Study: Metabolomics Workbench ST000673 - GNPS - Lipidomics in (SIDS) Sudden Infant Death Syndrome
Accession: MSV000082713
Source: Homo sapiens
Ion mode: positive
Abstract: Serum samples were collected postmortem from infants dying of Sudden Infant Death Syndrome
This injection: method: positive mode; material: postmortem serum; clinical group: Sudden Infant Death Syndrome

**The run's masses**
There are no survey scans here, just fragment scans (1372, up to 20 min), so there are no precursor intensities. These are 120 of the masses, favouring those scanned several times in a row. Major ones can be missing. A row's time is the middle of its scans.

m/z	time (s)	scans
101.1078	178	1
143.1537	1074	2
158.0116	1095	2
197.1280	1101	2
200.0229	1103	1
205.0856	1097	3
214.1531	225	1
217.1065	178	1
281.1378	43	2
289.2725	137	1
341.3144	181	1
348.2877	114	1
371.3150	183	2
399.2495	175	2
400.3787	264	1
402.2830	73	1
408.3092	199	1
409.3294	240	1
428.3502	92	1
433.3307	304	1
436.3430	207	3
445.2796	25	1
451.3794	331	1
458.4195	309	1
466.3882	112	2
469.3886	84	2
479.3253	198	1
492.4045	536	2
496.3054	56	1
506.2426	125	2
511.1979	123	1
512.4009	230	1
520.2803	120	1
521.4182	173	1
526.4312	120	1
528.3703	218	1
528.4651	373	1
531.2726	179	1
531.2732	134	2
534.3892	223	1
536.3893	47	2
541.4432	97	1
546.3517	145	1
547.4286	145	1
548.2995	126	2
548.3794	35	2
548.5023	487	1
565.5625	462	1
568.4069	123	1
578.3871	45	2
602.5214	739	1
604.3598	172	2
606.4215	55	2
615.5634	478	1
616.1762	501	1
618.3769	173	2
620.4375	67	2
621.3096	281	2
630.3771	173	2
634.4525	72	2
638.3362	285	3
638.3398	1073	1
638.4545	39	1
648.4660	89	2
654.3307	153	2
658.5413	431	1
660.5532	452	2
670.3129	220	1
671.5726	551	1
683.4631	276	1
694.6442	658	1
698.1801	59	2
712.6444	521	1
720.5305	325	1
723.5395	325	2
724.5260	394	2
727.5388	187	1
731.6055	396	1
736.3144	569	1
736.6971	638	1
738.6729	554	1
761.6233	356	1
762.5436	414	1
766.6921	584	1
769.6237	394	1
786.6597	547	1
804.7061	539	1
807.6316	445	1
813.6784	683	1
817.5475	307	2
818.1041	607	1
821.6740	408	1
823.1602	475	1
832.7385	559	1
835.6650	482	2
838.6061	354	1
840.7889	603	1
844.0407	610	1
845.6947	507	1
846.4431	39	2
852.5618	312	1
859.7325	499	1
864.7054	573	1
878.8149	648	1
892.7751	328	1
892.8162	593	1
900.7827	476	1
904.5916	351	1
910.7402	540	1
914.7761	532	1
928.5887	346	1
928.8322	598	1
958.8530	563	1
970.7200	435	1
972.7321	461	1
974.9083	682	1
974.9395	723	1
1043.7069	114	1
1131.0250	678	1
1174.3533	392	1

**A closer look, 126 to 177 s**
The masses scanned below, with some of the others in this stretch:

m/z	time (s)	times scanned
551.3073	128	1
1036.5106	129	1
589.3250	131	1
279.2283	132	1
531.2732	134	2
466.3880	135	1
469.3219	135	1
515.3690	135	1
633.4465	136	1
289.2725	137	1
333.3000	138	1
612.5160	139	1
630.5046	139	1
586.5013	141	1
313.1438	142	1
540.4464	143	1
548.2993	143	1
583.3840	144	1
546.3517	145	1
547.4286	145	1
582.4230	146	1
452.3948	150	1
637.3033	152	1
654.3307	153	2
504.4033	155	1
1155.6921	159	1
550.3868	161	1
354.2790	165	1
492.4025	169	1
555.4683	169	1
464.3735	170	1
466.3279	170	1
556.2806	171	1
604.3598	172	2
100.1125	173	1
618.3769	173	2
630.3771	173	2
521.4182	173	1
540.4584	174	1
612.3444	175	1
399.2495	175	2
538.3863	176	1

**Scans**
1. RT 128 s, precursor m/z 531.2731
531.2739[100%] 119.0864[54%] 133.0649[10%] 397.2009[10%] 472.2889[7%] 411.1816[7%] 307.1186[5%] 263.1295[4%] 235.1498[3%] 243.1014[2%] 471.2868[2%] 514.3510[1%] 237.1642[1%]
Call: Tentative composition C33H39O6+. This ion alone may not settle the call.
Peaks:
- 531.2739 precursor
- 411.1816 C24H27O6+ (loss of C9H12)
- 397.2009 C24H29O5+ (loss of C9H10O)
- 307.1186 C16H19O6+
- 263.1295 C15H19O4+
- 243.1014 C15H15O3+
- 235.1498 C18H19+
- 133.0649 C9H9O+
- 119.0864 C9H11+

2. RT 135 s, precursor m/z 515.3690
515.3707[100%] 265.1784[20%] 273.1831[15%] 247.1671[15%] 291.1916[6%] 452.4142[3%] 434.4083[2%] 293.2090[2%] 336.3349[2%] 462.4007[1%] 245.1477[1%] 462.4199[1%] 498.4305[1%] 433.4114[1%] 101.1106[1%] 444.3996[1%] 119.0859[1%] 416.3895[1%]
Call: Tentative formulas, best first: C27H51N2O7+ 0.21.

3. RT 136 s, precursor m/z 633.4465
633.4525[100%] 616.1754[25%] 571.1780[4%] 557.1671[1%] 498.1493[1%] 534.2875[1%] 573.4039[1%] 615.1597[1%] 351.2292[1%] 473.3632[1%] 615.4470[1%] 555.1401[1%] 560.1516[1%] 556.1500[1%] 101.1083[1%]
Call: Tentative composition C36H66KO6+. This ion alone may not settle the call.

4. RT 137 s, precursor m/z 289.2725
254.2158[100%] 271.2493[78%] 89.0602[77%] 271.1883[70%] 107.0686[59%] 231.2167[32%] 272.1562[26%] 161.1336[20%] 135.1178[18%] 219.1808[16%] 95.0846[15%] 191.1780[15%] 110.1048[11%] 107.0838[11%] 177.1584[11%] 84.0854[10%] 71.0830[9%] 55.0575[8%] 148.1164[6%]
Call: Fragments with one fitting formula: 89.0602 C4H9O2+.

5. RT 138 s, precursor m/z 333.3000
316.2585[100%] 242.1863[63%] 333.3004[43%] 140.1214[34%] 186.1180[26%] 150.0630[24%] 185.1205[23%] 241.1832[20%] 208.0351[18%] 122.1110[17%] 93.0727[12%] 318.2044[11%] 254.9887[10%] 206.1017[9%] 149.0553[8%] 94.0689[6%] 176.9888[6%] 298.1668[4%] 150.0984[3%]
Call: Tentative composition C19H41O4+. A better scan would help confirm this.

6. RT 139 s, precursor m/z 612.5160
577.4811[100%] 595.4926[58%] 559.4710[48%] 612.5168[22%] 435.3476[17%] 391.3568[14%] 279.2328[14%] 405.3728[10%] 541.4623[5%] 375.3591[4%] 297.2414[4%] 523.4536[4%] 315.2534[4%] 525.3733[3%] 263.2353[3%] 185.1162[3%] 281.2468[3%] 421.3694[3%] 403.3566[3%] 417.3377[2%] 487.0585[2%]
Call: C36H70NO6+; most likely C36H66O6 as [M+NH4]+. No structure assigned.
Peaks:
- 612.5168 precursor
- 595.4926 C36H67O6+ (loss of NH3)
- 577.4811 C36H65O5+ (loss of H2O + NH3)
- 559.4710 C36H63O4+ (loss of 2 H2O + NH3)
- 541.4623 C36H61O3+
- 405.3728 C27H49O2+
- 391.3568 C26H47O2+
- 297.2414 C18H33O3+
- 279.2328 C18H31O2+

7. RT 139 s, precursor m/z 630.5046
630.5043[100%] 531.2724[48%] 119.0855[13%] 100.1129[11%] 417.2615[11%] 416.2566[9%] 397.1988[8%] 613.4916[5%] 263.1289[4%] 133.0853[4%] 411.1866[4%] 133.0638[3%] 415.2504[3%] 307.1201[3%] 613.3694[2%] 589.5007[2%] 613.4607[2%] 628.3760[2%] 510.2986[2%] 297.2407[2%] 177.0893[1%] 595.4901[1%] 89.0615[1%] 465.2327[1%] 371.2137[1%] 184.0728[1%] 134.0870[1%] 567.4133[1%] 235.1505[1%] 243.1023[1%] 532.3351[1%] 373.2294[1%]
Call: Fragments with one fitting formula: 119.0855 C9H11+, 100.1129 C6H14N+.

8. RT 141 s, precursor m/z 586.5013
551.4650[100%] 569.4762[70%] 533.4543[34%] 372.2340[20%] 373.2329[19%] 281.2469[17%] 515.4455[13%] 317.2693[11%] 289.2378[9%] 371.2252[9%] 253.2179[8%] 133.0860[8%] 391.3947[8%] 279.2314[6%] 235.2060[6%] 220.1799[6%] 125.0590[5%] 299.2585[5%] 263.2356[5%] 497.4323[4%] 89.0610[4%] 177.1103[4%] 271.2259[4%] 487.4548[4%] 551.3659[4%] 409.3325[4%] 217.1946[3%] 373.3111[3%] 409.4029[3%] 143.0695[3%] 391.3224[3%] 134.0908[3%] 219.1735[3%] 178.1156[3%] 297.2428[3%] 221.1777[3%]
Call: Tentative composition C34H68NO6+. This spectrum alone may not be enough to confirm it.
Peaks:
- 569.4762 C34H65O6+ (loss of NH3)
- 551.4650 C34H63O5+ (loss of H2O + NH3)
- 533.4543 C34H61O4+ (loss of 2 H2O + NH3)
- 515.4455 C34H59O3+
- 391.3947 C27H51O+ (loss of C7H17NO5)
- 317.2693 C18H37O4+
- 299.2585 C18H35O3+
- 289.2378 C16H33O4+
- 281.2469 C18H33O2+
- 279.2314 C18H31O2+
- 263.2356 C18H31O+
- 253.2179 C16H29O2+
- 235.2060 C16H27O+
- 125.0590 C7H9O2+

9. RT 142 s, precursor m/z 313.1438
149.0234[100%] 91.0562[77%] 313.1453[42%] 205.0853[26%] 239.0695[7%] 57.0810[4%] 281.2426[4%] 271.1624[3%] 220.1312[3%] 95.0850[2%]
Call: Likely Benzyl butyl phthalate, CCCCOC(=O)c1ccccc1C(=O)OCc1ccccc1 or a close isomer (C19H20O4, [M+H]+). A better scan would help confirm this.
Peaks:
- 313.1453 precursor
- 239.0695 C15H11O3+ (loss of C4H10O)
- 205.0853 C12H13O3+ (loss of C7H8O)
- 149.0234 C8H5O3+ (loss of C11H16O)

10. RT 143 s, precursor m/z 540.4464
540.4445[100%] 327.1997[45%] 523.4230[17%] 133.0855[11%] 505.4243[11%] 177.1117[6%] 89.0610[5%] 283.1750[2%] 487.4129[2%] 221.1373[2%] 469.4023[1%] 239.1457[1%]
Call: C28H62NO8+; most likely C28H58O8 as [M+NH4]+. No structure assigned.
Possible structures for C28H58O8 [M+NH4]+ (probability):
- CCCCCCCCCCCCCCOCCOCCOCCOCCOCCOCCOCCO: 0.26
- CCCCCCCCCCCCC(C)OCCOCCOCCOCCOCCOCCOCCO (in silico): 0.06
- other: 0.68
Peaks:
- 540.4445 precursor
- 523.4230 C28H59O8+ (loss of NH3)
- 327.1997 C14H31O8+
- 283.1750 C12H27O7+

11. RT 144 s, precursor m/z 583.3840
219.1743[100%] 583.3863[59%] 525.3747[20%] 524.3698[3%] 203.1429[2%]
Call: Tentative composition C33H51N4O5+.
Possible structures for C33H47N3O5 [M+NH4]+ (probability):
- CC(C)(C)c1cc(Cn2c(=O)[nH]c(=O)n(Cc3cc(C(C)(C)C)c(O)c(C(C)(C)C)c3)c2=O)cc(C(C)(C)C)c1O: 0.46
- other: 0.54
Peaks:
- 583.3863 precursor
- 219.1743 C15H23O+

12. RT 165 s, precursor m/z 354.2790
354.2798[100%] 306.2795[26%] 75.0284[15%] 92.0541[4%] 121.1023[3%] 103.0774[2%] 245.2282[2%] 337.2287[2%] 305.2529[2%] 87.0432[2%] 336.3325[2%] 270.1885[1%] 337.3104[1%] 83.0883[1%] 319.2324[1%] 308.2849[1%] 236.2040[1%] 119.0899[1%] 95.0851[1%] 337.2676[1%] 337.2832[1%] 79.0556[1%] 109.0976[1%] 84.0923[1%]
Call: Fragments with one fitting formula: 121.1023 C9H13+, 87.0432 C4H7O2+.

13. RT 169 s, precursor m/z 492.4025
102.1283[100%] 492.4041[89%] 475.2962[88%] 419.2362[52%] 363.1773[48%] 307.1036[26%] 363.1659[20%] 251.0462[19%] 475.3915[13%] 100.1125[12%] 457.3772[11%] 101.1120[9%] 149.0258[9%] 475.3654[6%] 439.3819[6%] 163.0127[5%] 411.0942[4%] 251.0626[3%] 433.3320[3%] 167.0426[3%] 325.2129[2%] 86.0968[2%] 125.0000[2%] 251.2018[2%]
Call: Fragments with one fitting formula: 102.1283 C6H16N+, 100.1125 C6H14N+.

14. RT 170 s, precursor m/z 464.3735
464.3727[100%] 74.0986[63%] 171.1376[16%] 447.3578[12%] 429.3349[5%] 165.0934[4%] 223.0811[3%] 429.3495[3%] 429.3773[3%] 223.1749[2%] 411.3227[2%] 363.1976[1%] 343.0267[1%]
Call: Tentative composition C28H50NO4+. A better scan would help confirm this.

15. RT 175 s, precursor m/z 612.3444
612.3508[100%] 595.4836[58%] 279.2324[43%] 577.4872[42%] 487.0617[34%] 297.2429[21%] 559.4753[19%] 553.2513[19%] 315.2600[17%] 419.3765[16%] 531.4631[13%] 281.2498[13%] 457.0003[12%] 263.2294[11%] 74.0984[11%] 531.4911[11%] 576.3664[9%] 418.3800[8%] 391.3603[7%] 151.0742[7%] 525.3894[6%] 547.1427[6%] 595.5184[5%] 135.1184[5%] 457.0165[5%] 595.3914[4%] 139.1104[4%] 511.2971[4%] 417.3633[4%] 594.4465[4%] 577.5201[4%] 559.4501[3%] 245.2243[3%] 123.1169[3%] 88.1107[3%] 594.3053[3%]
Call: Losses from the precursor: HCl to 576.3664. Fragments with one fitting formula: 123.1169 C9H15+.

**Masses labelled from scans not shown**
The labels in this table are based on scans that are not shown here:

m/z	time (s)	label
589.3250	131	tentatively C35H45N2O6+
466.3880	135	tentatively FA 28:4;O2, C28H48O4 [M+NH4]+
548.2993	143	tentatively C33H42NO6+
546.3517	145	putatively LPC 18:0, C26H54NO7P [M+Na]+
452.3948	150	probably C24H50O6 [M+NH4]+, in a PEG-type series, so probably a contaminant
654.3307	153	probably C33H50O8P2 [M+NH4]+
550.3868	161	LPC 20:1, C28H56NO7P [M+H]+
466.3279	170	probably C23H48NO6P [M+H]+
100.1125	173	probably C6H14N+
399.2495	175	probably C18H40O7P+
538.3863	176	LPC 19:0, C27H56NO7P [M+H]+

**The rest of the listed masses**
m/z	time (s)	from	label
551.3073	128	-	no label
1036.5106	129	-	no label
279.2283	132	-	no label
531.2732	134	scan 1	tentatively C33H39O6+
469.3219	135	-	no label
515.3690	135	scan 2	no label
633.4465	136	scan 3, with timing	probably [M+K]+ of the molecule that gives 612.5160 (C36H66O6)
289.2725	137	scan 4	no label
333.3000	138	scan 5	tentatively C19H41O4+
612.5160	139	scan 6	probably C36H66O6 [M+NH4]+
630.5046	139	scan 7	no label
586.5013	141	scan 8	tentatively C34H68NO6+
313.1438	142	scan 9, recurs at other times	likely Benzyl butyl phthalate or an isomer, C19H20O4 [M+H]+, usually a lab contaminant (perhaps background, or a peak's tail)
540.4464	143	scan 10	probably C28H58O8 [M+NH4]+, in a PEG-type series, so probably a contaminant
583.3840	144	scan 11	tentatively C33H51N4O5+
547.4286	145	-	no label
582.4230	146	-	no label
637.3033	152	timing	probably [M+H]+ of the molecule that gives 654.3307 (C33H50O8P2)
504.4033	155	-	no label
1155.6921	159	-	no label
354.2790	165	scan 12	no label
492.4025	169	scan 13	no label
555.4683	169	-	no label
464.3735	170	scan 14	tentatively C28H50NO4+
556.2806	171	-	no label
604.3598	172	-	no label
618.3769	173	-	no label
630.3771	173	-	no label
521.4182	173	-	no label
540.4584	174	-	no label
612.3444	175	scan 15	no label

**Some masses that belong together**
- At 139 s, 2 masses probably come from one molecule, C36H66O6: 612.5160 [M+NH4]+ and 633.4465 [M+K]+.
- At 153 s, 2 masses probably come from one molecule, C33H50O8P2: 654.3307 [M+NH4]+ and 637.3033 [M+H]+.